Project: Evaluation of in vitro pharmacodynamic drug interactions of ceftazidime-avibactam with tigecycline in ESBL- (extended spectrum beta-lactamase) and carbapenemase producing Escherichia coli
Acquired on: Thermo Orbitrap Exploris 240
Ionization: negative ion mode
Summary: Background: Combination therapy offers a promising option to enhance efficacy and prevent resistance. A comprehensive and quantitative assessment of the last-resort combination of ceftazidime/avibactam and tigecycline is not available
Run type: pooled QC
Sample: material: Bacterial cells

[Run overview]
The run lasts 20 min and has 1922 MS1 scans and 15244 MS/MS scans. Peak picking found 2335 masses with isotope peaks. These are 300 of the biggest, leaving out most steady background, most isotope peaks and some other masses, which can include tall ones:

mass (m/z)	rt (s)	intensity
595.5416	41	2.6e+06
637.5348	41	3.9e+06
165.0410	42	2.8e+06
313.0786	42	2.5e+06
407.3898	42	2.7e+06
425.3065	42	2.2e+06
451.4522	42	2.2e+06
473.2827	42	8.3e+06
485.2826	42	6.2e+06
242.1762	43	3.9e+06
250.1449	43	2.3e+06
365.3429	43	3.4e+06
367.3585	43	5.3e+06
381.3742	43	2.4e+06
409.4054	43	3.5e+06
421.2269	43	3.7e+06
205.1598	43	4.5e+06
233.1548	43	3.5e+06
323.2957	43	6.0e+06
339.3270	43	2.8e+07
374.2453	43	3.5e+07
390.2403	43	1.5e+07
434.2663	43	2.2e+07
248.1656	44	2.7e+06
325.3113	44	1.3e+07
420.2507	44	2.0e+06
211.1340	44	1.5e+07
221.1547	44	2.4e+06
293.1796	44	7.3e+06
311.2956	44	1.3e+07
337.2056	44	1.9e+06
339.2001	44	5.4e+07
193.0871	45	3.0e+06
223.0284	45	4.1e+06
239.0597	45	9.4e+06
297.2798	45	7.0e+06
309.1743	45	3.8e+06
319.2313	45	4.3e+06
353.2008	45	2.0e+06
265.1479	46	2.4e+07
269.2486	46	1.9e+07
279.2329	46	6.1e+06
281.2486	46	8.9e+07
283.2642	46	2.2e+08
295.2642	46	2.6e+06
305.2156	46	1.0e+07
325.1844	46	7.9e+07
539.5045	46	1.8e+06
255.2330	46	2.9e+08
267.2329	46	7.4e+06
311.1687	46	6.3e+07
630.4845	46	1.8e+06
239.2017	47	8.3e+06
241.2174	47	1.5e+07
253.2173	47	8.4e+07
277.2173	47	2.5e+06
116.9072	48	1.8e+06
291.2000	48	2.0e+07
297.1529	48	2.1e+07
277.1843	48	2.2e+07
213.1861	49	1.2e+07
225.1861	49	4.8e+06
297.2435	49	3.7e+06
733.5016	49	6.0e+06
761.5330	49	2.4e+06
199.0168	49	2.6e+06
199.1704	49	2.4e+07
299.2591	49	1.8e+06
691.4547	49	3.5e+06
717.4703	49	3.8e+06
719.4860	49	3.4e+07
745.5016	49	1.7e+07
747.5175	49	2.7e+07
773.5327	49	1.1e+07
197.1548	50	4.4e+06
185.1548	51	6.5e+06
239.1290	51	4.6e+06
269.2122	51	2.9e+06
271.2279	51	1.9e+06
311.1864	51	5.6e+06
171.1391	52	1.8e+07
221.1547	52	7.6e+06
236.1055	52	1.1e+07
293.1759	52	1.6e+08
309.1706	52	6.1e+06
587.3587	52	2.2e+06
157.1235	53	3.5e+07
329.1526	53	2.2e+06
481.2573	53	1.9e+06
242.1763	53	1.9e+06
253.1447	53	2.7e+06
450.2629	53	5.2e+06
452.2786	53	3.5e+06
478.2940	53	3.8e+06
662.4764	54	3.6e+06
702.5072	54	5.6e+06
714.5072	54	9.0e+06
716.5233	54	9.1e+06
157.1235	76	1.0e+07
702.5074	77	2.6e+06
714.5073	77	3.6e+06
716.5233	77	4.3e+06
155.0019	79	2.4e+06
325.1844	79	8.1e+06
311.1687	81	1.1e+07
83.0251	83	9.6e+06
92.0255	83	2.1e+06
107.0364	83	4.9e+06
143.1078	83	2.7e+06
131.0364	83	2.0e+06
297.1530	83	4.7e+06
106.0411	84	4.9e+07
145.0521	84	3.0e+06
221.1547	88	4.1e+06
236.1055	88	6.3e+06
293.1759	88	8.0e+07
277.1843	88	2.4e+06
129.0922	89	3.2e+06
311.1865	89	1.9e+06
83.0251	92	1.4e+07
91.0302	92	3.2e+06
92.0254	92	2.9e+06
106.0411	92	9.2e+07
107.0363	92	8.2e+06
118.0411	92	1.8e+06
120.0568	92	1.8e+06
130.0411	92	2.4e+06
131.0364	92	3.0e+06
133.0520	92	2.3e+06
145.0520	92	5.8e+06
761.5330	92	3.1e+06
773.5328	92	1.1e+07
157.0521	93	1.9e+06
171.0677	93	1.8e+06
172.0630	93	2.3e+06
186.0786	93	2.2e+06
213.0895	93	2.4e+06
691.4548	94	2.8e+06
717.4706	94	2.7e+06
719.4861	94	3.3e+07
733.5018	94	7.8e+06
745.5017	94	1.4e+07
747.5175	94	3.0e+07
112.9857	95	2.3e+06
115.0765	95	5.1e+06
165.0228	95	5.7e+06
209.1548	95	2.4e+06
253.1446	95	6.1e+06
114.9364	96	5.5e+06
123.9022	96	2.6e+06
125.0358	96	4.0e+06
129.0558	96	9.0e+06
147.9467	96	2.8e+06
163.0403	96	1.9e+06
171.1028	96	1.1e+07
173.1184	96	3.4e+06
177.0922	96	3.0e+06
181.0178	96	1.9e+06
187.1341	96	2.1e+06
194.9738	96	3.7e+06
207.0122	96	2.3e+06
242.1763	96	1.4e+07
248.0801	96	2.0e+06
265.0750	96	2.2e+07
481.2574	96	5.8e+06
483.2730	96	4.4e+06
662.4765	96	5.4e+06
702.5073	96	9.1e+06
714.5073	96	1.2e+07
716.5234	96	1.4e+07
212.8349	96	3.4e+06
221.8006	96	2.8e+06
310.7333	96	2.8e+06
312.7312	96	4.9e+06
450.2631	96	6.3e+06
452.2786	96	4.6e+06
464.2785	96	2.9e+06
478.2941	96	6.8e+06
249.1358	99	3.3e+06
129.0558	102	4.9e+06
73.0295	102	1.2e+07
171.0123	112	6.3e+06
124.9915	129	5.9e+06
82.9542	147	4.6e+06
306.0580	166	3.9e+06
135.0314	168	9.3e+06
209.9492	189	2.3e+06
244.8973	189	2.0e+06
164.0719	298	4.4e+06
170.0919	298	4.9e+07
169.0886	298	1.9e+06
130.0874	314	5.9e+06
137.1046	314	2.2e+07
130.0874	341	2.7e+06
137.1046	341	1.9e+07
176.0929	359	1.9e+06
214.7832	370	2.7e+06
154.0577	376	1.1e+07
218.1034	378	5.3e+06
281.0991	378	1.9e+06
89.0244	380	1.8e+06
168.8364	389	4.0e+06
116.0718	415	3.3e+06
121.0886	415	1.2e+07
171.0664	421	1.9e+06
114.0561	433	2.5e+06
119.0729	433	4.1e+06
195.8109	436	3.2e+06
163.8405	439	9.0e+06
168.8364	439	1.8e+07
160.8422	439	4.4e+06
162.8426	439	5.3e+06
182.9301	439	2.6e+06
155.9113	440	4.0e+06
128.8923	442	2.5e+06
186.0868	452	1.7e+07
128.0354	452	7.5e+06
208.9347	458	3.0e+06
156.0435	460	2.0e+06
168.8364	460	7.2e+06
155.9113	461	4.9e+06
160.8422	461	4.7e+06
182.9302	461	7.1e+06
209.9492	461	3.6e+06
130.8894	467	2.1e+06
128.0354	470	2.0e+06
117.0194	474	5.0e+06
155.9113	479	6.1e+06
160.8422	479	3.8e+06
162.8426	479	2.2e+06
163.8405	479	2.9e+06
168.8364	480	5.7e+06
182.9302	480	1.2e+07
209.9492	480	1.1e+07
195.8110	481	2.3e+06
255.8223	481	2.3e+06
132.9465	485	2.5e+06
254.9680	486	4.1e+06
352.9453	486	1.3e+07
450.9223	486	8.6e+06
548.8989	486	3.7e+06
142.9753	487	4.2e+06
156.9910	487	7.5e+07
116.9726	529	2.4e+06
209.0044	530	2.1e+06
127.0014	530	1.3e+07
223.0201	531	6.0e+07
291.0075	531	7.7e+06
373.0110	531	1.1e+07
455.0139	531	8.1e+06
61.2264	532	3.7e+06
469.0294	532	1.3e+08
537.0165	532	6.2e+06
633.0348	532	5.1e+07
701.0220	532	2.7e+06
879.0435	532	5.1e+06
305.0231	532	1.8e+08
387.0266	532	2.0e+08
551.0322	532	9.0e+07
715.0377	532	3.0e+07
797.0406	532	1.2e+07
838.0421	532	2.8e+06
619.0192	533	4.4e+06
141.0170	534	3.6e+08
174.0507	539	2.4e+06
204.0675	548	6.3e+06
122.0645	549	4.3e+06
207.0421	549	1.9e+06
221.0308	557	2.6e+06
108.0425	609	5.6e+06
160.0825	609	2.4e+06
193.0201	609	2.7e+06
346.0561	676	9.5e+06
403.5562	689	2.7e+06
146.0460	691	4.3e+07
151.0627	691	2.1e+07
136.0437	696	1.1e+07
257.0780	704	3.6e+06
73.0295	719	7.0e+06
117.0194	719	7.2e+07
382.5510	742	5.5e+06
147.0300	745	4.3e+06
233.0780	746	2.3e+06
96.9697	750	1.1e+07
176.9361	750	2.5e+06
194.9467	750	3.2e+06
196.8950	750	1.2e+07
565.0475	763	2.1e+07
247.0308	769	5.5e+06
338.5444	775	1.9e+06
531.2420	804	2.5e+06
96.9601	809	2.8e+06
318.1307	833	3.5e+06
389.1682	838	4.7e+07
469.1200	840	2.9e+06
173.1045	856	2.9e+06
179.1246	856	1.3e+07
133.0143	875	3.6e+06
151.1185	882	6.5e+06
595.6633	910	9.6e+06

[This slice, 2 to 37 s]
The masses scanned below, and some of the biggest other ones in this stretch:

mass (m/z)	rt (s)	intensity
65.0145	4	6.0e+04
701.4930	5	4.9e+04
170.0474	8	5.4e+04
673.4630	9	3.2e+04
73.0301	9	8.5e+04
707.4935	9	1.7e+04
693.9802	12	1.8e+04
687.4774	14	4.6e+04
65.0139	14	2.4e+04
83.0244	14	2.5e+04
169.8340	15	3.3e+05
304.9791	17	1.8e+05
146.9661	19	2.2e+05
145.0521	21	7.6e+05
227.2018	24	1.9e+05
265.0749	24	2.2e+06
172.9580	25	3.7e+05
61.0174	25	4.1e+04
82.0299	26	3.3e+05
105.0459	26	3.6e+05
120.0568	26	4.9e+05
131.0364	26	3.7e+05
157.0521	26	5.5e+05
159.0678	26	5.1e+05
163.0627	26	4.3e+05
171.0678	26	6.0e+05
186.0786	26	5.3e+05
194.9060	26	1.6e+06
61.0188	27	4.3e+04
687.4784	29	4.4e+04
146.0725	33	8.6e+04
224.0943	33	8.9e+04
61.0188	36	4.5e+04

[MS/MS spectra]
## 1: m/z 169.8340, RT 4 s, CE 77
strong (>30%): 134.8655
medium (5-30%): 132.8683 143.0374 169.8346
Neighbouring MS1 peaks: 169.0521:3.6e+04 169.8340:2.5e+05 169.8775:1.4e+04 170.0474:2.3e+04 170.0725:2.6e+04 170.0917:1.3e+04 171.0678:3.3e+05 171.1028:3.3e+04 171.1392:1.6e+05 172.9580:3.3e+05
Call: Likely inorganic or metal-containing ion. This scan alone may not settle the call. Estimated probability 0.78.

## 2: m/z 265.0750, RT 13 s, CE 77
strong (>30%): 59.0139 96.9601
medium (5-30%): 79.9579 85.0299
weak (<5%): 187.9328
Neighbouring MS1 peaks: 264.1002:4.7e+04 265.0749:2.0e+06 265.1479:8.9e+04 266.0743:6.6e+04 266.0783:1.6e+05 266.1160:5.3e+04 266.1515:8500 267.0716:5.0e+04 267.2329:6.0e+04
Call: The ion is C10H17O6S-. This scan alone may not settle the call. Estimated probability 0.92.
Peak assignments: 59.0139 C2H3O2-; 85.0299 C4H5O2-; 96.9601 HO4S-

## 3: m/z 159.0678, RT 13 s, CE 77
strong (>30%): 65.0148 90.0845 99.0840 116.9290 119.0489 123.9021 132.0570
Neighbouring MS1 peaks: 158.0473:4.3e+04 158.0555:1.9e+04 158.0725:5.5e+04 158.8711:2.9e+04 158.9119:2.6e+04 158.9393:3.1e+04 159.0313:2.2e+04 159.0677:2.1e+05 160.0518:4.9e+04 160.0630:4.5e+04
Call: The ion is C8H7N4-. This scan alone may not settle the call. Much of the strong signal is not assigned to this ion.

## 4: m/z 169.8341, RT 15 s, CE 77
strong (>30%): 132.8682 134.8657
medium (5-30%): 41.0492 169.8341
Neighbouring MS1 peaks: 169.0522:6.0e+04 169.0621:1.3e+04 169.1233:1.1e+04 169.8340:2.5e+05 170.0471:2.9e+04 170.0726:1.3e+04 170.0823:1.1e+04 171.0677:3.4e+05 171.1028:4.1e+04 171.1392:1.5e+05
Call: Likely inorganic or metal-containing ion. This scan alone may not settle the call. Estimated probability 0.78.

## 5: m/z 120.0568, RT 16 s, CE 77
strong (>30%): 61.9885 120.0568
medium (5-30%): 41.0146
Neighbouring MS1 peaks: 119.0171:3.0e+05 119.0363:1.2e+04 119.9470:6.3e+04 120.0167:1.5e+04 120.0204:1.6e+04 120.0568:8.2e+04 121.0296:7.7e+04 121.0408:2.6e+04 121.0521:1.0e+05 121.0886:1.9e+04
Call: The ion is C6H6N3-. This scan alone may not settle the call. The spectrum may be mixed.

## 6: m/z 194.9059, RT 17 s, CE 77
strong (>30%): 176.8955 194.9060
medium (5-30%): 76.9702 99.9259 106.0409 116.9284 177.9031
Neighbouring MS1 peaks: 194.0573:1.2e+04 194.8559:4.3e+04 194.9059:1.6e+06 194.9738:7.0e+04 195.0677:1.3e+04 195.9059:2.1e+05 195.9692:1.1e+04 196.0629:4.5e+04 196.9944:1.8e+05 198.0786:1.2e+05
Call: Likely inorganic or metal-containing ion. Estimated probability 0.80.

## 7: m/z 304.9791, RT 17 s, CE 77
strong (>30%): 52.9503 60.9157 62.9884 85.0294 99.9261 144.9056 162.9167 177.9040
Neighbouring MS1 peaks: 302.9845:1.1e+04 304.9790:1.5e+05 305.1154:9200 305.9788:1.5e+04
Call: Likely inorganic or metal-containing ion. Estimated probability 0.80.

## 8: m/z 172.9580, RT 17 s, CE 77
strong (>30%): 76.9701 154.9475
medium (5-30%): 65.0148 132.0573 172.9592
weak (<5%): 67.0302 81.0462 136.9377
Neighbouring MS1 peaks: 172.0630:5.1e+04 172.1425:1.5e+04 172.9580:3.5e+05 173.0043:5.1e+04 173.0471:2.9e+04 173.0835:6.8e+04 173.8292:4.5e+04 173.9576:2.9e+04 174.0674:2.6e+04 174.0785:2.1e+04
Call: The ion is C2H5O5S2-. This scan alone may not settle the call. Estimated probability 0.91.
Peak assignments: 76.9701 CHO2S- (loss of CH4O3S); 136.9377 C2HO3S2- (loss of 2 H2O); 154.9475 C2H3O4S2- (loss of H2O); 172.9592 C2H5O5S2- (precursor)

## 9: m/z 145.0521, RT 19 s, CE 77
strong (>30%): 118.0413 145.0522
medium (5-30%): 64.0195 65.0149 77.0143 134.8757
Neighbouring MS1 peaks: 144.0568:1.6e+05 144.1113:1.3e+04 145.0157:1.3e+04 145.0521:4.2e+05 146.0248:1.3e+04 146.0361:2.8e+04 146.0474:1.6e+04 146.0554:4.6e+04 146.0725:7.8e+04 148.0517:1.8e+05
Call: The ion is C7H5N4-. This scan alone may not settle the call. Estimated probability 0.96.
Peak assignments: 64.0195 C4H2N- (loss of C3H3N3); 65.0149 C3HN2- (loss of C4H4N2); 77.0143 C4HN2- (loss of C3H4N2); 118.0413 C6H4N3- (loss of HCN); 145.0522 C7H5N4- (precursor)

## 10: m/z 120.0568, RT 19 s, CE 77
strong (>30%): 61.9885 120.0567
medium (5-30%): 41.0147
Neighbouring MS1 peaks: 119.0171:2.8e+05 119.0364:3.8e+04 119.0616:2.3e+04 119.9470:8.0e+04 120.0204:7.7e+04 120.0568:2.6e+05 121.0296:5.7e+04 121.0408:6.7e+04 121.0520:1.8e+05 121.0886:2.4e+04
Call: The ion is C6H6N3-. This scan alone may not settle the call.

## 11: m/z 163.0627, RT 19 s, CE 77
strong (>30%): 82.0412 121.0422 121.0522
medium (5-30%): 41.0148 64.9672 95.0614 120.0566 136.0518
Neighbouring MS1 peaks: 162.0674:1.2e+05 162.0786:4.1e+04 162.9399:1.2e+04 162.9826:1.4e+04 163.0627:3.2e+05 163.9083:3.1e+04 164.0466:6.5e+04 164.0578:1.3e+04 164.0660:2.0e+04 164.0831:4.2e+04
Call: Ion C7H7N4O-, likely [M-H]- of C7H8N4O; structure open. Estimated probability 0.96.
Peak assignments: 82.0412 C3H4N3- (loss of C4H3NO); 95.0614 C5H7N2- (loss of C2N2O); 120.0566 C6H6N3- (loss of HNCO); 121.0522 C5H5N4- (loss of C2H2O); 136.0518 C6H6N3O- (loss of HCN)
Chance of each structure for C7H8N4O [M-H]-: 0.10 2,5-dimethyl-1H-[1,2,4]triazolo[1,5-a]pyrimidin-7-one, Cc1cc(=O)n2[nH]c(C)nc2n1; 0.04 2-amino-5-methyl-6H-pyrazolo[1,5-a]pyrimidin-7-one, CC1=Nc2cc(N)nn2C(=O)C1; 0.86 not listed

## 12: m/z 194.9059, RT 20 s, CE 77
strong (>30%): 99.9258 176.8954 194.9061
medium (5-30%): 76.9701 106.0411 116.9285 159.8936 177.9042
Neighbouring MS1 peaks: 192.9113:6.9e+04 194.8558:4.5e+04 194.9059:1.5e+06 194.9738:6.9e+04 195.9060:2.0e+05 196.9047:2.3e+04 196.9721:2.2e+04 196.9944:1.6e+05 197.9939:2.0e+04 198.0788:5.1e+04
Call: Likely inorganic or metal-containing ion. Estimated probability 0.80.

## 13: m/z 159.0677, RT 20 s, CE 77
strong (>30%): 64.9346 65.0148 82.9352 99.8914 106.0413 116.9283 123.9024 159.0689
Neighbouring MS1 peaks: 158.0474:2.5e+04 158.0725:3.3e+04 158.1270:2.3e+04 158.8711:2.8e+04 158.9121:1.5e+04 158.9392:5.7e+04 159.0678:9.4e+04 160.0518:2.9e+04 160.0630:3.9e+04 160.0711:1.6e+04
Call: Best ion formula, uncertain: C8H7N4-. This scan alone may not settle the call. Much of the strong signal is not assigned to this ion. The spectrum may be mixed.

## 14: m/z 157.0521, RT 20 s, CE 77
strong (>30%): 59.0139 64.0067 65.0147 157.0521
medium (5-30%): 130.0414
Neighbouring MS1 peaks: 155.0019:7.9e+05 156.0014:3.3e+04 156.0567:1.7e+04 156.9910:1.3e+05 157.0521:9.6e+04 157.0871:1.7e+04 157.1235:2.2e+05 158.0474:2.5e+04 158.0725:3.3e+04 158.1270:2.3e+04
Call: Best ion formula, uncertain: C8H5N4-. Estimated probability 0.65. The spectrum may be mixed.
Peak assignments: 64.0067 C3N2-•; 65.0147 C3HN2- (loss of C5H4N2); 130.0414 C7H4N3- (loss of HCN); 157.0521 C8H5N4- (precursor)
Chance of each structure for C8H6N4 [M-H]-: 0.09 butane-1,1,4,4-tetracarbonitrile, N#CC(C#N)CCC(C#N)C#N; 0.07 1H-benzimidazol-2-ylcyanamide, N#CNc1nc2ccccc2[nH]1; 0.06 5,6-dimethylpyrazine-2,3-dicarbonitrile, Cc1nc(C#N)c(C#N)nc1C; 0.04 2,2'-Bipyrimidine, c1cnc(-c2ncccn2)nc1; 0.03 quinoxaline-2,3-diimine, N=C1N=c2ccccc2=NC1=N; 0.71 not listed

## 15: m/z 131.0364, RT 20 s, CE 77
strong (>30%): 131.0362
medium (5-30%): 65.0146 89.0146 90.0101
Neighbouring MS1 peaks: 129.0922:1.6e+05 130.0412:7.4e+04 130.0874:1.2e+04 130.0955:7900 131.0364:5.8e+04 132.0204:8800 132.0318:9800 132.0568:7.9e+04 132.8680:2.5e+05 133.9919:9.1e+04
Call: The ion is C6H3N4-. Estimated probability 1.00.
Peak assignments: 65.0146 C3HN2- (loss of C3H2N2); 90.0101 C4N3- (loss of C2H3N); 131.0362 C6H3N4- (precursor)

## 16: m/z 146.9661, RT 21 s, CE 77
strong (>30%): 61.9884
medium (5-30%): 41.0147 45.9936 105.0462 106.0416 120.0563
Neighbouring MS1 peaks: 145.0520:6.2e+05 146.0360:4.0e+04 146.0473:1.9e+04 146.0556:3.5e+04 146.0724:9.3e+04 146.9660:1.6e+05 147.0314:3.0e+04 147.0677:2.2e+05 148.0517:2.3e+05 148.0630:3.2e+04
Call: No annotation. The spectrum may be mixed.

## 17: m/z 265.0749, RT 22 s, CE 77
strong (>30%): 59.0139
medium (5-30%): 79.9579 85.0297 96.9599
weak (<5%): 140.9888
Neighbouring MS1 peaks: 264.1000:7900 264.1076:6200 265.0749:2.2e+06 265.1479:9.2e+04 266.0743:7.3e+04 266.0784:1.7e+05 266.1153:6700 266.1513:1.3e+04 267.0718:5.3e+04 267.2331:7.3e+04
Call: Ion C10H17O6S-, likely [M-H]- of C10H18O6S; structure open. This scan alone may not settle the call. Estimated probability 0.74.
Peak assignments: 59.0139 C2H3O2-; 85.0297 C4H5O2-; 96.9599 HO4S-

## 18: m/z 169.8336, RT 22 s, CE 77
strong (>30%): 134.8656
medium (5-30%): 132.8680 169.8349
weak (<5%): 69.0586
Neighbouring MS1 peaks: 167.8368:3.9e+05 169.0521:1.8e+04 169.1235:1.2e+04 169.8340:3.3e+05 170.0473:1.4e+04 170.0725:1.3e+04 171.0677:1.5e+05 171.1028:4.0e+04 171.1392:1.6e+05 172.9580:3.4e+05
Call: Likely inorganic or metal-containing ion. This scan alone may not settle the call. Estimated probability 0.78.

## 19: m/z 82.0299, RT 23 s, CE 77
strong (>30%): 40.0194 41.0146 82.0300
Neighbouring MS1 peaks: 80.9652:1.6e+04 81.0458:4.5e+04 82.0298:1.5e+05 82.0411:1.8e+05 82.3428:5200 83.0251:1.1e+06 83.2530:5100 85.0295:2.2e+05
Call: Best ion formula, uncertain: C4H4NO-. This scan alone may not settle the call. The spectrum may be mixed.

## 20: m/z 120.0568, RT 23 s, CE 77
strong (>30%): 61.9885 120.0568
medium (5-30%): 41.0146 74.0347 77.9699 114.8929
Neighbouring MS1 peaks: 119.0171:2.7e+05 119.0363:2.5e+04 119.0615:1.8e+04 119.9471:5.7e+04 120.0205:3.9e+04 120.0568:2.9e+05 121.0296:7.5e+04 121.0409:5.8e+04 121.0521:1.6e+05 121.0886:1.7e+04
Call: The ion is C6H6N3-. This scan alone may not settle the call.

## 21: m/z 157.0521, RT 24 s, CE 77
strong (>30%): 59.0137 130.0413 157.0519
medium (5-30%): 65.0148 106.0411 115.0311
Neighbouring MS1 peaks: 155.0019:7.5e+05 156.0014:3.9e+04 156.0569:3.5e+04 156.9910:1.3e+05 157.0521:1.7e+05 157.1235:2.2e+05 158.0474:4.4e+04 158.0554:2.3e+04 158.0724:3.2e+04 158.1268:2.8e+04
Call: Ion C8H5N4-, likely [M-H]- of C8H6N4; structure open. Estimated probability 0.93.
Peak assignments: 65.0148 C3HN2- (loss of C5H4N2); 130.0413 C7H4N3- (loss of HCN); 157.0519 C8H5N4- (precursor)
Chance of each structure for C8H6N4 [M-H]-: 0.05 [3-(cyanoamino)phenyl]cyanamide, N#CNc1cccc(NC#N)c1; 0.05 [2-(cyanoamino)phenyl]cyanamide, N#CNc1ccccc1NC#N; 0.05 quinoxaline-2,3-diimine, N=C1N=c2ccccc2=NC1=N; 0.04 [4-(cyanoamino)phenyl]cyanamide, N#CNc1ccc(NC#N)cc1; 0.81 not listed

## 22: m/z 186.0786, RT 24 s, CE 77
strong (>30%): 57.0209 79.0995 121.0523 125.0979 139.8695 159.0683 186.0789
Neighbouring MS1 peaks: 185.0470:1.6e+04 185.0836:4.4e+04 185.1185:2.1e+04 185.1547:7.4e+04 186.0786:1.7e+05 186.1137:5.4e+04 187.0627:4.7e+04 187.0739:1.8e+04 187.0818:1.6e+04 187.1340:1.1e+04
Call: Best ion formula, uncertain: C9H8N5-. Estimated probability 0.61.
Peak assignments: 121.0523 C5H5N4- (loss of C4H3N); 159.0683 C8H7N4- (loss of HCN); 186.0789 C9H8N5- (precursor)

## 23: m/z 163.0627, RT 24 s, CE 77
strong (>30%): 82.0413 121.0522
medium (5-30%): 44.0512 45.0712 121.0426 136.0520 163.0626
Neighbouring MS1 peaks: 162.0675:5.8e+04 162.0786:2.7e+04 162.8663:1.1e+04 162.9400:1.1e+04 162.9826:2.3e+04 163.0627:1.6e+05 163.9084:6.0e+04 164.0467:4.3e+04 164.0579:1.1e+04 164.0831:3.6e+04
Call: Ion C7H7N4O-, likely [M-H]- of C7H8N4O; structure open. Estimated probability 0.90.
Peak assignments: 82.0413 C3H4N3- (loss of C4H3NO); 121.0522 C5H5N4- (loss of C2H2O); 136.0520 C6H6N3O- (loss of HCN); 163.0626 C7H7N4O- (precursor)
Chance of each structure for C7H8N4O [M-H]-: 0.05 2,5-dimethyl-1H-[1,2,4]triazolo[1,5-a]pyrimidin-7-one, Cc1cc(=O)n2[nH]c(C)nc2n1; 0.04 N-(4-cyano-1-methylpyrazol-5-yl)acetamide, CC(=O)Nc1c(C#N)cnn1C; 0.03 CC(=O)Nc1cc(C)nn1C#N (in silico); 0.88 not listed

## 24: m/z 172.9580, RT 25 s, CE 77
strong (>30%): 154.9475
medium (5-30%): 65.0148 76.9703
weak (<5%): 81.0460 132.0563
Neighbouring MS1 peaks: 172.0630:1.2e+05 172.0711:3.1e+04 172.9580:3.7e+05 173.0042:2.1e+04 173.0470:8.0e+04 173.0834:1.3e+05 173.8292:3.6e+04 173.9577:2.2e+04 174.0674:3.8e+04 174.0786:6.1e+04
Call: Best ion formula, uncertain: C2H5O5S2-. This scan alone may not settle the call. Estimated probability 0.70.
Peak assignments: 76.9703 CHO2S- (loss of CH4O3S); 154.9475 C2H3O4S2- (loss of H2O)

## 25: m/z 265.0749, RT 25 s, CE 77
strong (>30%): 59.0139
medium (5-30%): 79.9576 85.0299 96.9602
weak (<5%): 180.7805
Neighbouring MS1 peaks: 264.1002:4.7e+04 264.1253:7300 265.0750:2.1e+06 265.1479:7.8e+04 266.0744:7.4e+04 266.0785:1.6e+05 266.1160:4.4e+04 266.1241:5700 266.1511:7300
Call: Ion C10H17O6S-, likely [M-H]- of C10H18O6S; structure open. This scan alone may not settle the call. Estimated probability 0.79.
Peak assignments: 59.0139 C2H3O2-; 85.0299 C4H5O2-; 96.9602 HO4S-

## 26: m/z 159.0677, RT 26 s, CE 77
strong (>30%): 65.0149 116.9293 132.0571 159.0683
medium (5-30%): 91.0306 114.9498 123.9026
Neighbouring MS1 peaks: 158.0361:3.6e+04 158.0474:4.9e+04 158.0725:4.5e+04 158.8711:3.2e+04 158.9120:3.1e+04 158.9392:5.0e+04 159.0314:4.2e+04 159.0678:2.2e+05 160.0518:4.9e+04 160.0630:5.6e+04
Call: Ion C8H7N4-, likely [M-H]- of C8H8N4; structure open. This scan alone may not settle the call. Estimated probability 0.72.
Peak assignments: 65.0149 C3HN2- (loss of C5H6N2); 91.0306 C5H3N2- (loss of C3H4N2); 132.0571 C7H6N3- (loss of HCN); 159.0683 C8H7N4- (precursor)

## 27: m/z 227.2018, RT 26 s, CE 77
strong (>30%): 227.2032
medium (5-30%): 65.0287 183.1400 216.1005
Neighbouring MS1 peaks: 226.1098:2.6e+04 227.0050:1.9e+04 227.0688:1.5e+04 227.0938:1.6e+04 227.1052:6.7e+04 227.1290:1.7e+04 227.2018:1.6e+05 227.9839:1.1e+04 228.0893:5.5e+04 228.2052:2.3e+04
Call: Ion C14H27O2-, likely [M-H]- of C14H28O2; structure open.

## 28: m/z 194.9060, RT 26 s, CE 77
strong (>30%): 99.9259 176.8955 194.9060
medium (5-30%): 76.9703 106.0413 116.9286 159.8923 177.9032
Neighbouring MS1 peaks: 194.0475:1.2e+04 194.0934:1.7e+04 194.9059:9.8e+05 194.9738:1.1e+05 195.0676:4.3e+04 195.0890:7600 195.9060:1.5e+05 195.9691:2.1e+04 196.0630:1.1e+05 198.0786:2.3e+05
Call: Likely inorganic or metal-containing ion. Estimated probability 0.80.

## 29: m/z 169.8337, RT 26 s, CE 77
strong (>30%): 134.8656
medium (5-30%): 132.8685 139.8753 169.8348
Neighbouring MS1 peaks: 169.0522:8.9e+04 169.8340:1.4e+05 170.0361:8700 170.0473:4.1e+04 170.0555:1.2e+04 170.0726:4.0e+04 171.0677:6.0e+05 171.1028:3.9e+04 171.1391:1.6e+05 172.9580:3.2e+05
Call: Likely inorganic or metal-containing ion. This scan alone may not settle the call. Estimated probability 0.78.

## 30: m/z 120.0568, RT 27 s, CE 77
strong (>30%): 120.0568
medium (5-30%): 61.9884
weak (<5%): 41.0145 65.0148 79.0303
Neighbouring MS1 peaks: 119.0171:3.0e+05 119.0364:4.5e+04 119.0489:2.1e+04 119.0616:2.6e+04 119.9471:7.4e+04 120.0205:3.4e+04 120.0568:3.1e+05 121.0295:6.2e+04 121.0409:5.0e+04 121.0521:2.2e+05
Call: The ion is C6H6N3-.

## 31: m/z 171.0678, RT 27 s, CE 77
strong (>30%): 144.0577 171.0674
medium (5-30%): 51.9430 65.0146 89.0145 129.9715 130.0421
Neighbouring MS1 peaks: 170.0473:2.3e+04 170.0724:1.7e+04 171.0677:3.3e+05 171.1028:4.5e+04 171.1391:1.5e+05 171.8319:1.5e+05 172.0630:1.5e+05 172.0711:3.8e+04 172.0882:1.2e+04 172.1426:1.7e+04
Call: Ion C9H7N4-, likely [M-H]- of C9H8N4; structure open. This scan alone may not settle the call. Estimated probability 0.84.
Peak assignments: 65.0146 C3HN2-; 130.0421 C7H4N3- (loss of C2H3N); 144.0577 C8H6N3- (loss of HCN); 171.0674 C9H7N4- (precursor)

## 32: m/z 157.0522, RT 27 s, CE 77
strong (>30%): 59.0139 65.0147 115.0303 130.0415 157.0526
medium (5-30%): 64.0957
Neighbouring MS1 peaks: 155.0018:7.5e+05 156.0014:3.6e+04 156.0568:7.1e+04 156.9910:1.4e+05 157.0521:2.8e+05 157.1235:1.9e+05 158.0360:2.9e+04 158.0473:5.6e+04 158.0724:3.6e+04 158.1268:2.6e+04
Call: Ion C8H5N4-, likely [M-H]- of C8H6N4; structure open. Estimated probability 0.93.
Peak assignments: 65.0147 C3HN2- (loss of C5H4N2); 130.0415 C7H4N3- (loss of HCN); 157.0526 C8H5N4- (precursor)
Chance of each structure for C8H6N4 [M-H]-: 0.05 [3-(cyanoamino)phenyl]cyanamide, N#CNc1cccc(NC#N)c1; 0.05 [2-(cyanoamino)phenyl]cyanamide, N#CNc1ccccc1NC#N; 0.05 quinoxaline-2,3-diimine, N=C1N=c2ccccc2=NC1=N; 0.04 [4-(cyanoamino)phenyl]cyanamide, N#CNc1ccc(NC#N)cc1; 0.81 not listed

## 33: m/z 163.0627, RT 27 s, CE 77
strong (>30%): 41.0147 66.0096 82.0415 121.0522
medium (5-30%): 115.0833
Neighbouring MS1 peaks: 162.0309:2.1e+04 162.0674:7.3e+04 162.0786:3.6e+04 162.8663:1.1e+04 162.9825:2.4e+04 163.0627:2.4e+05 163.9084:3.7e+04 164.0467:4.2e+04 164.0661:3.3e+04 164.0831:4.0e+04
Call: Ion C7H7N4O-, likely [M-H]- of C7H8N4O; structure open. Estimated probability 0.89.
Peak assignments: 82.0415 C3H4N3- (loss of C4H3NO); 121.0522 C5H5N4- (loss of C2H2O)
Chance of each structure for C7H8N4O [M-H]-: 0.08 2,5-dimethyl-1H-[1,2,4]triazolo[1,5-a]pyrimidin-7-one, Cc1cc(=O)n2[nH]c(C)nc2n1; 0.06 3,7-dimethyl-1H-[1,2,4]triazolo[4,3-a]pyrimidin-5-one, Cc1cc(=O)n2c(C)n[nH]c2n1; 0.86 not listed

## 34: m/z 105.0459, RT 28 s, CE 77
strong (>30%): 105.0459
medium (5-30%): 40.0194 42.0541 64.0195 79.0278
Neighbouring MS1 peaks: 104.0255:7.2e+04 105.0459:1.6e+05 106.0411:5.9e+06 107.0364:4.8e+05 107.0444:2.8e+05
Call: The ion is C6H5N2-. Estimated probability 0.94.
Peak assignments: 40.0194 C2H2N- (loss of C4H3N); 64.0195 C4H2N- (loss of C2H3N); 105.0459 C6H5N2- (precursor)

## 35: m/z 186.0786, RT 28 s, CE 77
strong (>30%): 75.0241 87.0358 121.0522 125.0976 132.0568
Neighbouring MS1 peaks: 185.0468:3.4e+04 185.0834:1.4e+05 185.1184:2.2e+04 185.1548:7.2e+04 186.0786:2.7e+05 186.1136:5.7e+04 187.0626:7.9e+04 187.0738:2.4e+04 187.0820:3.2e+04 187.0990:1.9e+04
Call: Ion C9H8N5-, likely [M-H]- of C9H9N5; structure open. Estimated probability 0.70.
Peak assignments: 121.0522 C5H5N4- (loss of C4H3N); 132.0568 C7H6N3- (loss of C2H2N2)
Chance of each structure for C9H9N5 [M-H]-: 0.14 1,2-dihydro-[1,3,5]triazino[1,2-a]benzimidazol-2-amine, NC1N=Cn2c(nc3ccccc32)N1; 0.86 not listed

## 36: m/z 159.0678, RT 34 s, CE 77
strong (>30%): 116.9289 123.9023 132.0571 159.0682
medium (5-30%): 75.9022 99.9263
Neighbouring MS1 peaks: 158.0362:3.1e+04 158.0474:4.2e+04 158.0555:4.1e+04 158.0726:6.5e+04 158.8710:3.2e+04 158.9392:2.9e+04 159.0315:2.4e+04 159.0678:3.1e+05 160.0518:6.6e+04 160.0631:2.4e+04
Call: The ion is C8H7N4-. This scan alone may not settle the call.

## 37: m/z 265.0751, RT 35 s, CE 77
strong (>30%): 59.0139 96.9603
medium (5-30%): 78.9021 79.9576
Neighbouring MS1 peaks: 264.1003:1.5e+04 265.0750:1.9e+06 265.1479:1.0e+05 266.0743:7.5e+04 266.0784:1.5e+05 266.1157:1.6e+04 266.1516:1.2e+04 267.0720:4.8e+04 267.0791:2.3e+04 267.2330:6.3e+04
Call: Best ion formula, uncertain: C10H17O6S-. This scan alone may not settle the call. Estimated probability 0.87.
Peak assignments: 59.0139 C2H3O2-; 96.9603 HO4S-

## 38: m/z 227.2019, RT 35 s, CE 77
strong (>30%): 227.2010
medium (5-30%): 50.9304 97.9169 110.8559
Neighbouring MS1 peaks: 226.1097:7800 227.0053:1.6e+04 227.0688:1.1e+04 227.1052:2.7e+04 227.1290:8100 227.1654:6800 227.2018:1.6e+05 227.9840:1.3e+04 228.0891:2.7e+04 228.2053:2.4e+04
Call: The ion is C14H27O2-.

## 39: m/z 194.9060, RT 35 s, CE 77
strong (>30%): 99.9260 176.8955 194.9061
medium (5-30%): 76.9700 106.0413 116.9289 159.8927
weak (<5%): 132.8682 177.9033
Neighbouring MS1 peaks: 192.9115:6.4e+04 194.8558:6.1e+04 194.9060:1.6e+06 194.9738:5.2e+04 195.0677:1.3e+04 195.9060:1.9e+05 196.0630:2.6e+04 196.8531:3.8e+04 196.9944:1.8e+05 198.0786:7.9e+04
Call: Likely inorganic or metal-containing ion. Estimated probability 0.80.

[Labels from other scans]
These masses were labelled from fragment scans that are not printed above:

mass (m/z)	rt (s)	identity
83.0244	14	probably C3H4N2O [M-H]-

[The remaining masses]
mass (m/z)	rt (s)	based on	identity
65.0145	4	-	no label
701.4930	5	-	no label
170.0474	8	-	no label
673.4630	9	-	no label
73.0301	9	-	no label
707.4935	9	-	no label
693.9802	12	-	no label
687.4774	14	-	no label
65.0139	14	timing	probably [M-H-H2O]- of the molecule that gives 83.0244 (C3H4N2O)
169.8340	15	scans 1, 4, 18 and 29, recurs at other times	probably an inorganic or metal-containing ion (perhaps background, or a peak's tail)
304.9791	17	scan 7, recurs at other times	probably an inorganic or metal-containing ion (perhaps background, or a peak's tail)
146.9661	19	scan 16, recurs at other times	no label (perhaps background, or a peak's tail)
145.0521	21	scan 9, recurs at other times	probably C7H5N4- (perhaps background, or a peak's tail)
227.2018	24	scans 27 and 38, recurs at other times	probably C14H28O2 [M-H]- (perhaps background, or a peak's tail)
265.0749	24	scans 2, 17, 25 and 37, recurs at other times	probably C10H18O6S [M-H]- (perhaps background, or a peak's tail)
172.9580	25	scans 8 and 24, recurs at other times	probably C2H5O5S2- (perhaps background, or a peak's tail)
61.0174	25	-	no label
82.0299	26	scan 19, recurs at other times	tentatively C4H4NO- (the spectrum may be mixed) (perhaps background, or a peak's tail)
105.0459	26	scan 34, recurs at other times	C6H5N2- (perhaps background, or a peak's tail)
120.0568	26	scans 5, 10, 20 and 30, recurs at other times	probably C6H6N3- (the spectrum may be mixed) (perhaps background, or a peak's tail)
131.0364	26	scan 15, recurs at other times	C6H3N4- (perhaps background, or a peak's tail)
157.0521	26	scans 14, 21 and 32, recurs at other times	probably C8H6N4 [M-H]- (perhaps background, or a peak's tail)
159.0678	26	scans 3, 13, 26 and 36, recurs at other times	probably C8H8N4 [M-H]- (perhaps background, or a peak's tail)
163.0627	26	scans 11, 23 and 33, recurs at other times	probably C7H8N4O [M-H]- (perhaps background, or a peak's tail)
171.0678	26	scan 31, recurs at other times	probably C9H8N4 [M-H]- (perhaps background, or a peak's tail)
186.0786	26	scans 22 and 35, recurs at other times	probably C9H9N5 [M-H]- (perhaps background, or a peak's tail)
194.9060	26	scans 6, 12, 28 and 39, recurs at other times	probably an inorganic or metal-containing ion (perhaps background, or a peak's tail)
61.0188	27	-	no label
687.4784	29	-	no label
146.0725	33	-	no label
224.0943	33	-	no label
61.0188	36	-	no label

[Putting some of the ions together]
- At 14 s, 2 masses probably come from one molecule, C3H4N2O: 83.0244 [M-H]- and 65.0139 [M-H-H2O]-.